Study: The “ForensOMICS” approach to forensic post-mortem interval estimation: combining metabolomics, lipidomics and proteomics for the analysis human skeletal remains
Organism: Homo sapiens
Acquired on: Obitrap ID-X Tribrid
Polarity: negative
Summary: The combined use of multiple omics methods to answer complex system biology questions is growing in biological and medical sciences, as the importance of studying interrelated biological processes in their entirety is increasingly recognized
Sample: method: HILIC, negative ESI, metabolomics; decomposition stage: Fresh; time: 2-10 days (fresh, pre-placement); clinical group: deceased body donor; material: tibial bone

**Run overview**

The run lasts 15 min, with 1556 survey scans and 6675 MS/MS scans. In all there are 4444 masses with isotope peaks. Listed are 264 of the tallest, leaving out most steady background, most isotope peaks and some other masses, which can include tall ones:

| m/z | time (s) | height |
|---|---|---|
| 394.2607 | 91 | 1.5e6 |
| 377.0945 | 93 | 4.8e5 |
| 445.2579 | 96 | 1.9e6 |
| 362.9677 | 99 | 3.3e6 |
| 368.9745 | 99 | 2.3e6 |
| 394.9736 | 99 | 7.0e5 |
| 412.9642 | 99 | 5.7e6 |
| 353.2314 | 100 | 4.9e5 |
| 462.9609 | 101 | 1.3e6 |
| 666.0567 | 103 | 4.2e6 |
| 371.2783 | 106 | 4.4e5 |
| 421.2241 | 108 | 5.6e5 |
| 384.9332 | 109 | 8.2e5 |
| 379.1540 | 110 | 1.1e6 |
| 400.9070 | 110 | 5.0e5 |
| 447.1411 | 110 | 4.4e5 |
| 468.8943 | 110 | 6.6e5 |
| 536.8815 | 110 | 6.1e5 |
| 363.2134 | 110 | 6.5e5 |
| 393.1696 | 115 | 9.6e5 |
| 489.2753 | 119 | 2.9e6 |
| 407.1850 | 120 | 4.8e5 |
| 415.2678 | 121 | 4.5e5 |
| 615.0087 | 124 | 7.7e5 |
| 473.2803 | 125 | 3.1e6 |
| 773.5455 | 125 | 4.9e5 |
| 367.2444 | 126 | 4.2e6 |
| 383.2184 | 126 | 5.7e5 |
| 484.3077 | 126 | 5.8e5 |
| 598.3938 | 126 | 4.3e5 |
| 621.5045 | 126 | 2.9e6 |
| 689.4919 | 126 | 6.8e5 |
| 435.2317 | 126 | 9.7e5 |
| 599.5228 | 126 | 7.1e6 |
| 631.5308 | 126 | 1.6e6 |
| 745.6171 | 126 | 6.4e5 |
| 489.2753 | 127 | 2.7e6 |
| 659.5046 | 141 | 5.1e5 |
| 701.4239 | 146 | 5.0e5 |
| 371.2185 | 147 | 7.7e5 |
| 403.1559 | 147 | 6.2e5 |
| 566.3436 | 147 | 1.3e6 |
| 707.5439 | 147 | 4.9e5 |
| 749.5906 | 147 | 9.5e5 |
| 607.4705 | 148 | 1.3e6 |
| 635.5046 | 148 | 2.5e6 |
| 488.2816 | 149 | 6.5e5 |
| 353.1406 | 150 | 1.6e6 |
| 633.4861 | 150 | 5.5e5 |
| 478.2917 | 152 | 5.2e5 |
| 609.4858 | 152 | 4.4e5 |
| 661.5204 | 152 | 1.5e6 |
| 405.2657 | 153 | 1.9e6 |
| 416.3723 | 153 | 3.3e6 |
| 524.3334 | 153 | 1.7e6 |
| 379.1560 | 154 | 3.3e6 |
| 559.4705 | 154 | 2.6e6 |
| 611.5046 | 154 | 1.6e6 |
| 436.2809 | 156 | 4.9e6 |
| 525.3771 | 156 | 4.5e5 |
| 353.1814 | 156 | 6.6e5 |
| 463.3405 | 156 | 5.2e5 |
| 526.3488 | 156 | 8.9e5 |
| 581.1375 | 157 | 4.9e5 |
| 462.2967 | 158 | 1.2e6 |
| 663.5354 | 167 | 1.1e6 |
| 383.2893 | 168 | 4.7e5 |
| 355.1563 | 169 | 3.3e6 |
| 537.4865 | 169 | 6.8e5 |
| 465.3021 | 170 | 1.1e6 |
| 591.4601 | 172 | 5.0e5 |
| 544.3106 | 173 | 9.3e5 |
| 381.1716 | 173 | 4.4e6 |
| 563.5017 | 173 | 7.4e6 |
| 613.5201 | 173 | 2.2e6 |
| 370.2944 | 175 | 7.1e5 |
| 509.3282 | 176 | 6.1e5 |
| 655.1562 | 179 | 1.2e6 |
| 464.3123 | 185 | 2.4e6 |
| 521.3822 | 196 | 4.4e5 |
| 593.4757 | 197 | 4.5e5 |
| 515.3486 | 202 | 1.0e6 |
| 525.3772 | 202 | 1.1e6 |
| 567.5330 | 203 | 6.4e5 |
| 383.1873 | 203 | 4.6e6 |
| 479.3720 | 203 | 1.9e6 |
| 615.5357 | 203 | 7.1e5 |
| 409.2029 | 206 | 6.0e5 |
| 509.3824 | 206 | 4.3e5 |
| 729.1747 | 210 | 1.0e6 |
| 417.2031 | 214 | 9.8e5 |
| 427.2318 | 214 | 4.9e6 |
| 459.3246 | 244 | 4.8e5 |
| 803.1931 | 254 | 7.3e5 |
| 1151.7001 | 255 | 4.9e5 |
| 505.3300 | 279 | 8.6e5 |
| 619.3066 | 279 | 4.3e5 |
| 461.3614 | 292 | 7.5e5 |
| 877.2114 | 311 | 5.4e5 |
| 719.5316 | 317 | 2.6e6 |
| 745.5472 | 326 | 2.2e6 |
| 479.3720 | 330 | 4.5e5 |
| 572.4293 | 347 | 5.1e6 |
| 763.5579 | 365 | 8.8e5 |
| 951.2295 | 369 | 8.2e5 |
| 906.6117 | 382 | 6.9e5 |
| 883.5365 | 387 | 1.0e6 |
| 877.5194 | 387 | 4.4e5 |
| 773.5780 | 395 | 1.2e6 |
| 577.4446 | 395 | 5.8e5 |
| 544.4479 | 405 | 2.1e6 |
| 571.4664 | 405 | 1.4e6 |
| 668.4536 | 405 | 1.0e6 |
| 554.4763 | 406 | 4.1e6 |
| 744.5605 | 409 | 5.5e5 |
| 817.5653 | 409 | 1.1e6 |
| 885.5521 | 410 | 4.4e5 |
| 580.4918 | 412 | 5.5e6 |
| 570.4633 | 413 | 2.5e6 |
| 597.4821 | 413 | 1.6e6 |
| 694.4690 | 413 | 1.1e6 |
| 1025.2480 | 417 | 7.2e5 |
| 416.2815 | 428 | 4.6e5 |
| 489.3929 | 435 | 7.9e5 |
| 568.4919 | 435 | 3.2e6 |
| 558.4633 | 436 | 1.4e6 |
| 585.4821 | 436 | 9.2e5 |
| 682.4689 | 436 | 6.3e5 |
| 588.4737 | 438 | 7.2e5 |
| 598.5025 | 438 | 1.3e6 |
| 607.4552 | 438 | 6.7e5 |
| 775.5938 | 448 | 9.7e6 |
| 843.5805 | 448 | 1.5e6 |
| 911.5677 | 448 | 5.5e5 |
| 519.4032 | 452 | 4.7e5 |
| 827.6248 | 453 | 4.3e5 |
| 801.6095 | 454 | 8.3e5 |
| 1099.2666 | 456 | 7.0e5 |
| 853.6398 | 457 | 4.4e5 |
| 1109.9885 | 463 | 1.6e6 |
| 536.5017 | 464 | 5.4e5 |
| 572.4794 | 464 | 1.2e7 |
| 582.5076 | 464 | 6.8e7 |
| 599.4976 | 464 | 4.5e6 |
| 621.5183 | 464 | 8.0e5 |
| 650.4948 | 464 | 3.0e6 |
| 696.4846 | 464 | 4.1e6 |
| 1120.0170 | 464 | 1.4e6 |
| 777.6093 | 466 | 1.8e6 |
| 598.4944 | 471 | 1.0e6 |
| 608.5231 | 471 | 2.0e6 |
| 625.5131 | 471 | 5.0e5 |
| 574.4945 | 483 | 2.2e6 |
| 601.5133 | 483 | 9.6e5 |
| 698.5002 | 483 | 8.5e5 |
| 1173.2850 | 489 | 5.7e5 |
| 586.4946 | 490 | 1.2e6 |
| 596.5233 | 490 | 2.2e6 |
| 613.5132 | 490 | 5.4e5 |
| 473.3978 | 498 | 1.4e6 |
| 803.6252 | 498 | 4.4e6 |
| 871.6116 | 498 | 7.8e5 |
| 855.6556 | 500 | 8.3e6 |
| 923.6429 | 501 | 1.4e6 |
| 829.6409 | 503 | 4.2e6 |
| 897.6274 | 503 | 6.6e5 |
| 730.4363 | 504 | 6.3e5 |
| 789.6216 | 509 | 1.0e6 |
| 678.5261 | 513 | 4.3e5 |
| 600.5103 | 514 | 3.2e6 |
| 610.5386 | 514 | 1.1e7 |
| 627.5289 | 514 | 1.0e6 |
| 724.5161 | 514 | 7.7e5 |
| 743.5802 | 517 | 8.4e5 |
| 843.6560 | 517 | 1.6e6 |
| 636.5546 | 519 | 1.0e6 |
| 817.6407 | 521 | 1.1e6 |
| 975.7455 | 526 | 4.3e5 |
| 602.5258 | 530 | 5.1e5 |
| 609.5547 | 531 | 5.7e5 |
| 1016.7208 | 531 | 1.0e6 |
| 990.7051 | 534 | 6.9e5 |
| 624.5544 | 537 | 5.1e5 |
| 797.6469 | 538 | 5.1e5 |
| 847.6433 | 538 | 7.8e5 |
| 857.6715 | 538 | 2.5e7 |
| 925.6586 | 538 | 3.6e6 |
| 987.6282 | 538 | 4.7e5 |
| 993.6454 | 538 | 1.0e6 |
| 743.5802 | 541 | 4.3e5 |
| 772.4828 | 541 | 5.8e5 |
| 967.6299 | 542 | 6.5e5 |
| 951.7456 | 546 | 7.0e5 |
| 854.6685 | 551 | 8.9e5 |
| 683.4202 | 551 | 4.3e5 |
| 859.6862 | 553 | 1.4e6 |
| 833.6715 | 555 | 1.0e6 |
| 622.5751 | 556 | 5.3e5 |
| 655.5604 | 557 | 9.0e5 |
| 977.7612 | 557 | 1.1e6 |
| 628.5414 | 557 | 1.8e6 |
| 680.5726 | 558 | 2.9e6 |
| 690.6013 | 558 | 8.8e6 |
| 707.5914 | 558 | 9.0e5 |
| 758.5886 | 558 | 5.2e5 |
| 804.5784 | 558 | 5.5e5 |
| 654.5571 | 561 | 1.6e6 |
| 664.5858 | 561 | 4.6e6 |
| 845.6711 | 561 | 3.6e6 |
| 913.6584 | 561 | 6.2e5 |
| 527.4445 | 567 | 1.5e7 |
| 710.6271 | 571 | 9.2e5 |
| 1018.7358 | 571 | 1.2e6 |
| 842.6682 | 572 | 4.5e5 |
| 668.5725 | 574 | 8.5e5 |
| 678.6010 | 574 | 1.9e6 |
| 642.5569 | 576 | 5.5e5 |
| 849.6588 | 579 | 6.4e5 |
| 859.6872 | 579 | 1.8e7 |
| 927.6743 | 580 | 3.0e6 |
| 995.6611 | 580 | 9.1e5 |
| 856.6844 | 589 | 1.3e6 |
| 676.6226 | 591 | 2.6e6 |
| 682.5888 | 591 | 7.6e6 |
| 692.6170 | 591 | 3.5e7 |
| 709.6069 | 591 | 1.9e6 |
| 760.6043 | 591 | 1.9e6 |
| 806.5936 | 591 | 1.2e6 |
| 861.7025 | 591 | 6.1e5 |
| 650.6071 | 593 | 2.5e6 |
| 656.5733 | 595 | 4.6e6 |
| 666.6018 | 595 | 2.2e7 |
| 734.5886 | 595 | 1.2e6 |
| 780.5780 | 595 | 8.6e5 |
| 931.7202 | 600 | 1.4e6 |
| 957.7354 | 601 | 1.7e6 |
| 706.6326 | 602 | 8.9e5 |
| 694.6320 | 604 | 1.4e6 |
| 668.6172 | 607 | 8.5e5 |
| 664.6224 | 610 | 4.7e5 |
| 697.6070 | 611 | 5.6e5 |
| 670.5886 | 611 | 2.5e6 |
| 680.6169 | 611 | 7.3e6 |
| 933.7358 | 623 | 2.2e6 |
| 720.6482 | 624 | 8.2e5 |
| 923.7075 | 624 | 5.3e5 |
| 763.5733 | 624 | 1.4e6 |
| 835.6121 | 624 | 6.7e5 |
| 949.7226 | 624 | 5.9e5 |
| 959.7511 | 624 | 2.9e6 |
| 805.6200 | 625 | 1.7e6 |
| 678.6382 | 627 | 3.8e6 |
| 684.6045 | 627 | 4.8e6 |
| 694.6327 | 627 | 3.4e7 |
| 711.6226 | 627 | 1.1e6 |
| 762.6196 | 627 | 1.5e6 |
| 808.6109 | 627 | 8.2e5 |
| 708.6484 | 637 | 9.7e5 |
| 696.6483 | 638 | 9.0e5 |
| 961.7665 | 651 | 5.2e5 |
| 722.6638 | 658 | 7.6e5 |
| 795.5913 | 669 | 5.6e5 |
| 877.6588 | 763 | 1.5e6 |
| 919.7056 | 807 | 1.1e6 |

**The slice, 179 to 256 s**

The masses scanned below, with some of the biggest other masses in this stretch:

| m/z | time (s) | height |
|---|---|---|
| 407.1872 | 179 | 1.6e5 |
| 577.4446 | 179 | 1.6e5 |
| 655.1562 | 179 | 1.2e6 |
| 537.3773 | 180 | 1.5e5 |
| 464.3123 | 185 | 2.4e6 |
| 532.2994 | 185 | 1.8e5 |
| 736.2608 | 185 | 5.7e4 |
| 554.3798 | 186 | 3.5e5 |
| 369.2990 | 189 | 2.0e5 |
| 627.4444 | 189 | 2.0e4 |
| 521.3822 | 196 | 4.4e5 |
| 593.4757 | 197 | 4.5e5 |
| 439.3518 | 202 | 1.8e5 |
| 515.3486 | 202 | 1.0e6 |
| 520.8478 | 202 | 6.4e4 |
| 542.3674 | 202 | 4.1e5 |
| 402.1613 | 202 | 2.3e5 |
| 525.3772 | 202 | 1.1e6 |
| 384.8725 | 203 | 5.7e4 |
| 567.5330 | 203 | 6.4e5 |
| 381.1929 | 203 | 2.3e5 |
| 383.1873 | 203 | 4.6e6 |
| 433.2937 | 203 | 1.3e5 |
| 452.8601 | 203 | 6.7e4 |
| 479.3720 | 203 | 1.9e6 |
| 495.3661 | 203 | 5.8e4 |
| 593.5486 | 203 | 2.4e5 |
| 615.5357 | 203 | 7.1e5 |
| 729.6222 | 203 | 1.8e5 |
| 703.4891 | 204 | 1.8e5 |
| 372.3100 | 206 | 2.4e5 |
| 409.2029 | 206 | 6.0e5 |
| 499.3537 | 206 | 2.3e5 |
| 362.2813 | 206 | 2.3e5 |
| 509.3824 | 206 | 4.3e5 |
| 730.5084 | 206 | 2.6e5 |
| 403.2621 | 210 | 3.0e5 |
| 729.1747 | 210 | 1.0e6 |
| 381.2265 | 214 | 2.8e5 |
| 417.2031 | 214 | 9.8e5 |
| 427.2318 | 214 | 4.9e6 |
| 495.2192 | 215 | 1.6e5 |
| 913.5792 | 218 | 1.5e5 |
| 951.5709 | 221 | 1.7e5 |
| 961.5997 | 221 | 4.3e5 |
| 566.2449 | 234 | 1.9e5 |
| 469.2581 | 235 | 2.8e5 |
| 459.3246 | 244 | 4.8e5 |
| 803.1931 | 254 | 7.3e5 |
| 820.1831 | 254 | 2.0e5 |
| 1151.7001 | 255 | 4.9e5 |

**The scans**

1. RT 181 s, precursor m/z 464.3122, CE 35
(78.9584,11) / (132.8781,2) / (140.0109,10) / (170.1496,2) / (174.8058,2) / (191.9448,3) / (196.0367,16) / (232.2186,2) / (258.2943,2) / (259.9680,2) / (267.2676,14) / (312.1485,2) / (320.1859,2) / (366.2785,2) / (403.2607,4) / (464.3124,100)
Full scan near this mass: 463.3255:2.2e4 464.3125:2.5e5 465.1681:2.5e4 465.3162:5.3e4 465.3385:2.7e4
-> Composition C23H47NO6P-; not identified further. (p = 1.00). Likely class: Glycerophospholipids.
Peak assignments:
  78.9584 O3P-
  140.0109 C2H7NO4P-
  196.0367 C5H11NO5P-
  267.2676 C18H35O-
  366.2785 C18H41NO4P-
  403.2607 C21H40O5P-
  464.3124 precursor

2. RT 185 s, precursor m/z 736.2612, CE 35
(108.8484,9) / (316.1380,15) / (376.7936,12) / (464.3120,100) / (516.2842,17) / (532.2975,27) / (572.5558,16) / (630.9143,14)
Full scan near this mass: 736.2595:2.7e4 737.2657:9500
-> Candidate ion formulas, none certain: C31H46NO19-, score 0.16.

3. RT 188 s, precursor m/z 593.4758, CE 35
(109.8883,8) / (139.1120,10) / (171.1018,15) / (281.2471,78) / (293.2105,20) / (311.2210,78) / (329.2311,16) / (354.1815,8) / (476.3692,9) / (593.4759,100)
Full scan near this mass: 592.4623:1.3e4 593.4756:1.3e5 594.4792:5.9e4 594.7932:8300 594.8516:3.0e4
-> Composition C36H65O6-; not identified further. (p = 1.00). Likely class: Fatty Acyls.
Peak assignments:
  139.1120 C9H15O-
  171.1018 C9H15O3-
  281.2471 C18H33O2-
  293.2105 C18H29O3-
  311.2210 C18H31O4-
  329.2311 C18H33O5-
  593.4759 precursor

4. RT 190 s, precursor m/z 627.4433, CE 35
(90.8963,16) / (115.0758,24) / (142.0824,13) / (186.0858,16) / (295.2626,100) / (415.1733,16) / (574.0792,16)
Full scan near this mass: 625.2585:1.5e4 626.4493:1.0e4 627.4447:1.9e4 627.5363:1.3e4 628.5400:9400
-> Tentative composition C36H64ClO6-. This ion alone may not settle the call. (p = 0.64).
Peak assignments:
  115.0758 C6H11O2-
  295.2626 C19H35O2-

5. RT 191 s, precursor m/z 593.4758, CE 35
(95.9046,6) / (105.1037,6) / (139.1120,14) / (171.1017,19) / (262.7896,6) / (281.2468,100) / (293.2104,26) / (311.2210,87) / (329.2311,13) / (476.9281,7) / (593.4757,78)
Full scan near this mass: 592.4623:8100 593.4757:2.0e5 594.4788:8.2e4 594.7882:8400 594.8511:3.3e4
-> Composition C36H65O6-; not identified further. (p = 1.00).
Peak assignments:
  139.1120 C9H15O-
  171.1017 C9H15O3-
  281.2468 C18H33O2-
  293.2104 C18H29O3-
  311.2210 C18H31O4-
  329.2311 C18H33O5-
  593.4757 precursor

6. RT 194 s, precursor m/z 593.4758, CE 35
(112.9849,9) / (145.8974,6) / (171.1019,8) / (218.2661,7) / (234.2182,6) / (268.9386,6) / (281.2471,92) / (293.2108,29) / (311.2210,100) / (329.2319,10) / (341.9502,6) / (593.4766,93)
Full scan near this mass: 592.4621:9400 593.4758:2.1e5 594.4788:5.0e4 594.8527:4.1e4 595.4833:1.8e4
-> Composition C36H65O6-; not identified further. (p = 1.00).
Peak assignments:
  171.1019 C9H15O3-
  281.2471 C18H33O2-
  293.2108 C18H29O3-
  311.2210 C18H31O4-
  329.2319 C18H33O5-
  593.4766 precursor

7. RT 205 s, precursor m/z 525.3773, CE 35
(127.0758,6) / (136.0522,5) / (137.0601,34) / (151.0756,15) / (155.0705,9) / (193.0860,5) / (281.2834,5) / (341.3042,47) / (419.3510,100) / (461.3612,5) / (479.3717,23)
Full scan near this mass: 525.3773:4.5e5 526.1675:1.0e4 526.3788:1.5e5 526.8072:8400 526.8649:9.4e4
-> Composition C30H53O7-; not identified further. (p = 0.99).
Peak assignments:
  127.0758 C7H11O2-
  137.0601 C8H9O2-
  151.0756 C9H11O2-
  155.0705 C8H11O3-
  193.0860 C11H13O3-
  281.2834 C19H37O-
  341.3042 C21H41O3-
  419.3510 C27H47O3-
  461.3612 C29H49O4-
  479.3717 C29H51O5-

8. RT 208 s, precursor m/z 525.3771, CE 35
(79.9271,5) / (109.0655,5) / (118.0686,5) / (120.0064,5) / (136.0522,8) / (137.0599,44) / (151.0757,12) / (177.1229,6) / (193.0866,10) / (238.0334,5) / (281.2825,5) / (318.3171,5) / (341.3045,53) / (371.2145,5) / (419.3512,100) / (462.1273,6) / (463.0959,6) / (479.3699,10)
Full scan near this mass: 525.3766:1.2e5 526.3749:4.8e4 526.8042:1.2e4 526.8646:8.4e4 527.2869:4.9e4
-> Composition C30H53O7-; not identified further. (p = 0.99).
Peak assignments:
  109.0655 C7H9O-
  137.0599 C8H9O2-
  151.0757 C9H11O2-
  193.0866 C11H13O3-
  281.2825 C19H37O-
  341.3045 C21H41O3-
  419.3512 C27H47O3-
  479.3699 C29H51O5-

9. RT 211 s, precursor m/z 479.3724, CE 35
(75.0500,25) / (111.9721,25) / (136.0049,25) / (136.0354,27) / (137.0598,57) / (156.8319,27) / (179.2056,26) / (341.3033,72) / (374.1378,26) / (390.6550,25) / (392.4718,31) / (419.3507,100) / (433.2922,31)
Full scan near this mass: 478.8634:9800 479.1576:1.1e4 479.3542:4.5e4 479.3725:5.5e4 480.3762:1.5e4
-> Appears at about the same time as scan 7, and together they fit one molecule, C29H52O5, as [M+HCOO]- there and [M-H]- here. That would make the ion C29H51O5-.

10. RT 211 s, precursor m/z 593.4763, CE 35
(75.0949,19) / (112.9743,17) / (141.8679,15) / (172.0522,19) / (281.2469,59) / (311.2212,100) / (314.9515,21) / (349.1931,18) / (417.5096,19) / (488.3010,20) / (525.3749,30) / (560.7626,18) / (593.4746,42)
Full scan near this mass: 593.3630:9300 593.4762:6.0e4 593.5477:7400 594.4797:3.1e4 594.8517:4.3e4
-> C36H65O6-; most likely C36H66O6 as [M-H]-. No structure assigned. A better scan would help confirm this. (p = 0.88).
Peak assignments:
  281.2469 C18H33O2-
  311.2212 C18H31O4-
  593.4746 precursor

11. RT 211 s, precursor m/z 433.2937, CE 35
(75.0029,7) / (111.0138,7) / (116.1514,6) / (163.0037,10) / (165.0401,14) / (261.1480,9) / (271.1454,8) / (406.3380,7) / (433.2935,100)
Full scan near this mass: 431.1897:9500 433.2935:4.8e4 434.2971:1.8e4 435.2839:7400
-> Composition C26H41O5-; not identified further. A better scan would help confirm this.

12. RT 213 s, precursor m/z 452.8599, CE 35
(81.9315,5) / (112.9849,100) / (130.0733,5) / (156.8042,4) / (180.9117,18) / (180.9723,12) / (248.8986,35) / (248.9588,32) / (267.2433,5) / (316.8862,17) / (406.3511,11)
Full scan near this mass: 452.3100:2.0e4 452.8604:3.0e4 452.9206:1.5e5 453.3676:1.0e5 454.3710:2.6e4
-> Likely inorganic or metal-containing ion. (p = 0.80) The spectrum may be mixed.

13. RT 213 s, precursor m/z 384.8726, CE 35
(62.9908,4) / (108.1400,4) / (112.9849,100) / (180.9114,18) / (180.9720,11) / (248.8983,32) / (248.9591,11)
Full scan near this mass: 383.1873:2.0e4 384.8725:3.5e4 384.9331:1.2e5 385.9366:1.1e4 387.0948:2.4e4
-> Likely inorganic or metal-containing ion. (p = 0.80) The spectrum may be mixed.

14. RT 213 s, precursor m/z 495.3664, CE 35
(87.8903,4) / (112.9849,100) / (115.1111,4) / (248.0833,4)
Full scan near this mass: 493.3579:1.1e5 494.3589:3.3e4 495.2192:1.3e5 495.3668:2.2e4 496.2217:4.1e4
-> Tentative composition C29H51O6-. This ion alone may not settle the call. Much of the strong signal is not assigned to this ion. The spectrum may be mixed.

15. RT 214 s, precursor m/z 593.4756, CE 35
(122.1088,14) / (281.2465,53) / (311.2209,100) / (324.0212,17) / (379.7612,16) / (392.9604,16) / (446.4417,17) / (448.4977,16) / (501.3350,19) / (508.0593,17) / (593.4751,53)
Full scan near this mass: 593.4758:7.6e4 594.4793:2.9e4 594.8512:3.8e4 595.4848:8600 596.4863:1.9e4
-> Candidate ion formulas, none certain: C36H65O6-, score 0.43.

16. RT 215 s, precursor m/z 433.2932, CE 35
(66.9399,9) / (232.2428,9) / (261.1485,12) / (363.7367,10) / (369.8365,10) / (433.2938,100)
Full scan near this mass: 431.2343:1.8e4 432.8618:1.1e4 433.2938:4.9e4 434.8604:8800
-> Composition C26H41O5-; not identified further. A better scan would help confirm this.

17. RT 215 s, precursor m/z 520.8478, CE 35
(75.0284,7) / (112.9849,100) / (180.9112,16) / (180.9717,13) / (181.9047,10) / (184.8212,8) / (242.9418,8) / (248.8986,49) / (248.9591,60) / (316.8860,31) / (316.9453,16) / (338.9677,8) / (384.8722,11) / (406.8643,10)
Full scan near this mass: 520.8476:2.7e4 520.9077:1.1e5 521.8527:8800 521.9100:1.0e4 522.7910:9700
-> Likely inorganic or metal-containing ion. (p = 0.80) The spectrum may be mixed.

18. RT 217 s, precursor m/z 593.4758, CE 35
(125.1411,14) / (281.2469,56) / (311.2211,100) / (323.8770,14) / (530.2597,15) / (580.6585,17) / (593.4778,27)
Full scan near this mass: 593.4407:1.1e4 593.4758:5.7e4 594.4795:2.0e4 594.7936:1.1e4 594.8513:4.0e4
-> Tentative composition C36H65O6-. (p = 0.65).
Peak assignments:
  281.2469 C18H33O2-
  311.2211 C18H31O4-
  593.4778 precursor

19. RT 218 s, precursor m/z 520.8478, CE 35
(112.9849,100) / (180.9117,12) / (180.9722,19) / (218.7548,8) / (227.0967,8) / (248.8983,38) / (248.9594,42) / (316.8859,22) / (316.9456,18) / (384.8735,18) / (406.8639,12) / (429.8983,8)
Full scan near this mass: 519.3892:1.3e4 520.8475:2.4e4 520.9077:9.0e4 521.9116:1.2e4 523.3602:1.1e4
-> Likely inorganic or metal-containing ion. (p = 0.80) The spectrum may be mixed.

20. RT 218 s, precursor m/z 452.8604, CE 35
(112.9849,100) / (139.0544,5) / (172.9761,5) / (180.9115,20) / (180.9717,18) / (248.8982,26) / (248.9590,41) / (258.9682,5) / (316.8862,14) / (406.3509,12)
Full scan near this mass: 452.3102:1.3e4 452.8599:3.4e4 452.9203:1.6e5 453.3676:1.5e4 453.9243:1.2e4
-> Likely inorganic or metal-containing ion. (p = 0.80) The spectrum may be mixed.

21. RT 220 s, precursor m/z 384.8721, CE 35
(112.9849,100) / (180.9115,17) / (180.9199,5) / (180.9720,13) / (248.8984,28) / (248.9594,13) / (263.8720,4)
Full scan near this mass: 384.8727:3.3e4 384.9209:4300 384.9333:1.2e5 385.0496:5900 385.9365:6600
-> Likely inorganic or metal-containing ion. (p = 0.80) The spectrum may be mixed.

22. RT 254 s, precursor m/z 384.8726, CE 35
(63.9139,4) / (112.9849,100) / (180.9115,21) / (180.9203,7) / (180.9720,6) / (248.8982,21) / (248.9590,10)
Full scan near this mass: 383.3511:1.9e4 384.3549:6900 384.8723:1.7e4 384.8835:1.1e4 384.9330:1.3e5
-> Likely inorganic or metal-containing ion. (p = 0.80) The spectrum may be mixed.

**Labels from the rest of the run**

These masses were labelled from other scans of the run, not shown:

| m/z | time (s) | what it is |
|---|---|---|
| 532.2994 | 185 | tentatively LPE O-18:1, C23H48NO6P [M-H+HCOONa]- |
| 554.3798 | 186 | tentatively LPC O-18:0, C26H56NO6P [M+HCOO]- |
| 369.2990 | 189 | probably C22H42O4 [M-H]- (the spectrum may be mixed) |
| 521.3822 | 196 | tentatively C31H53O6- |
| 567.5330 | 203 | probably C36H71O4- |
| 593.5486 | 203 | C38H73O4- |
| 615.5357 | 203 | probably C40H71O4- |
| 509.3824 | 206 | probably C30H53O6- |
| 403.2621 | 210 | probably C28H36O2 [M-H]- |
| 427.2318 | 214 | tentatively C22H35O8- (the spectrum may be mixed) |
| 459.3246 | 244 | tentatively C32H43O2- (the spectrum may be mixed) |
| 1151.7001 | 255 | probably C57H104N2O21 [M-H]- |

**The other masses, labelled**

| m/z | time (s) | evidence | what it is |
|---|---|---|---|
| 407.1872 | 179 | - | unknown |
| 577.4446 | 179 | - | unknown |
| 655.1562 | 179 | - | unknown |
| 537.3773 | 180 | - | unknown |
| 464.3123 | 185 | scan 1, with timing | probably [M-H]- of the molecule that gives 532.2994 (tentatively LPE O-18:1) |
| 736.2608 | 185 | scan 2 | unknown |
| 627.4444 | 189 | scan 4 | tentatively C36H64ClO6- |
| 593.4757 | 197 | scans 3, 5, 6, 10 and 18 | probably C36H66O6 [M-H]- |
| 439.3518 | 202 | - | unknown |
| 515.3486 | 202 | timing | probably [M+Cl]- of the molecule that gives 525.3772 (C29H52O5) |
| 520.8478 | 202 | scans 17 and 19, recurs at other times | probably an inorganic or metal-containing ion (perhaps background, or a peak's tail) |
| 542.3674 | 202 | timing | probably [M+NO3]- of the molecule that gives 525.3772 (C29H52O5) |
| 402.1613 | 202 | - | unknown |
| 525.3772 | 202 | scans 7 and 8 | C30H53O7-, which with 479.3720, 515.3486 and 542.3674 fits [M+HCOO]- of C29H52O5 |
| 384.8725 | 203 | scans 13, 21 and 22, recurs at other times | probably an inorganic or metal-containing ion (perhaps background, or a peak's tail) |
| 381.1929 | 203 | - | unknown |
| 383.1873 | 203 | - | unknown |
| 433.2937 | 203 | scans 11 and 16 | probably C26H41O5- |
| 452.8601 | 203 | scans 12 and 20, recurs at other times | probably an inorganic or metal-containing ion (perhaps background, or a peak's tail) |
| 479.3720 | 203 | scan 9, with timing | probably [M-H]- of the molecule that gives 525.3772 (C29H52O5) |
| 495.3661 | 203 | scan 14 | tentatively C29H51O6- (the spectrum may be mixed) |
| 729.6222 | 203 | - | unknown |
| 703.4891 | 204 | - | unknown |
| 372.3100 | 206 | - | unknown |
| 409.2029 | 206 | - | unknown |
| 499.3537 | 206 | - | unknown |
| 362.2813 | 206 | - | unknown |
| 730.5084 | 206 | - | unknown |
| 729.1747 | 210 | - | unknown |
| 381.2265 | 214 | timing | probably [M-H]- of the molecule that gives 427.2318 (tentatively C21H34O6) |
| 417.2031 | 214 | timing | probably [M+Cl]- of the molecule that gives 427.2318 (tentatively C21H34O6) |
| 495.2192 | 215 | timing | probably [M+HCOO+HCOONa]- of the molecule that gives 427.2318 (tentatively C21H34O6) |
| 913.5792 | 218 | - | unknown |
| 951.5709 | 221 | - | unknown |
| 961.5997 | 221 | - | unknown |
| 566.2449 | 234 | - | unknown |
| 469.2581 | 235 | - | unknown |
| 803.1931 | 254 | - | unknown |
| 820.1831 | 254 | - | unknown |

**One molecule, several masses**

- At 185 s, 2 masses probably come from one molecule, tentatively LPE O-18:1 (C23H48NO6P): 532.2994 [M-H+HCOONa]- and 464.3123 [M-H]-.
- At 202 s, 4 masses probably come from one molecule, C29H52O5: 525.3772 [M+HCOO]-, 479.3720 [M-H]-, 515.3486 [M+Cl]- and 542.3674 [M+NO3]-.
- At 214 s, 4 masses probably come from one molecule, C21H34O6: 427.2318 [M+HCOO]-, 381.2265 [M-H]-, 417.2031 [M+Cl]- and 495.2192 [M+HCOO+HCOONa]-.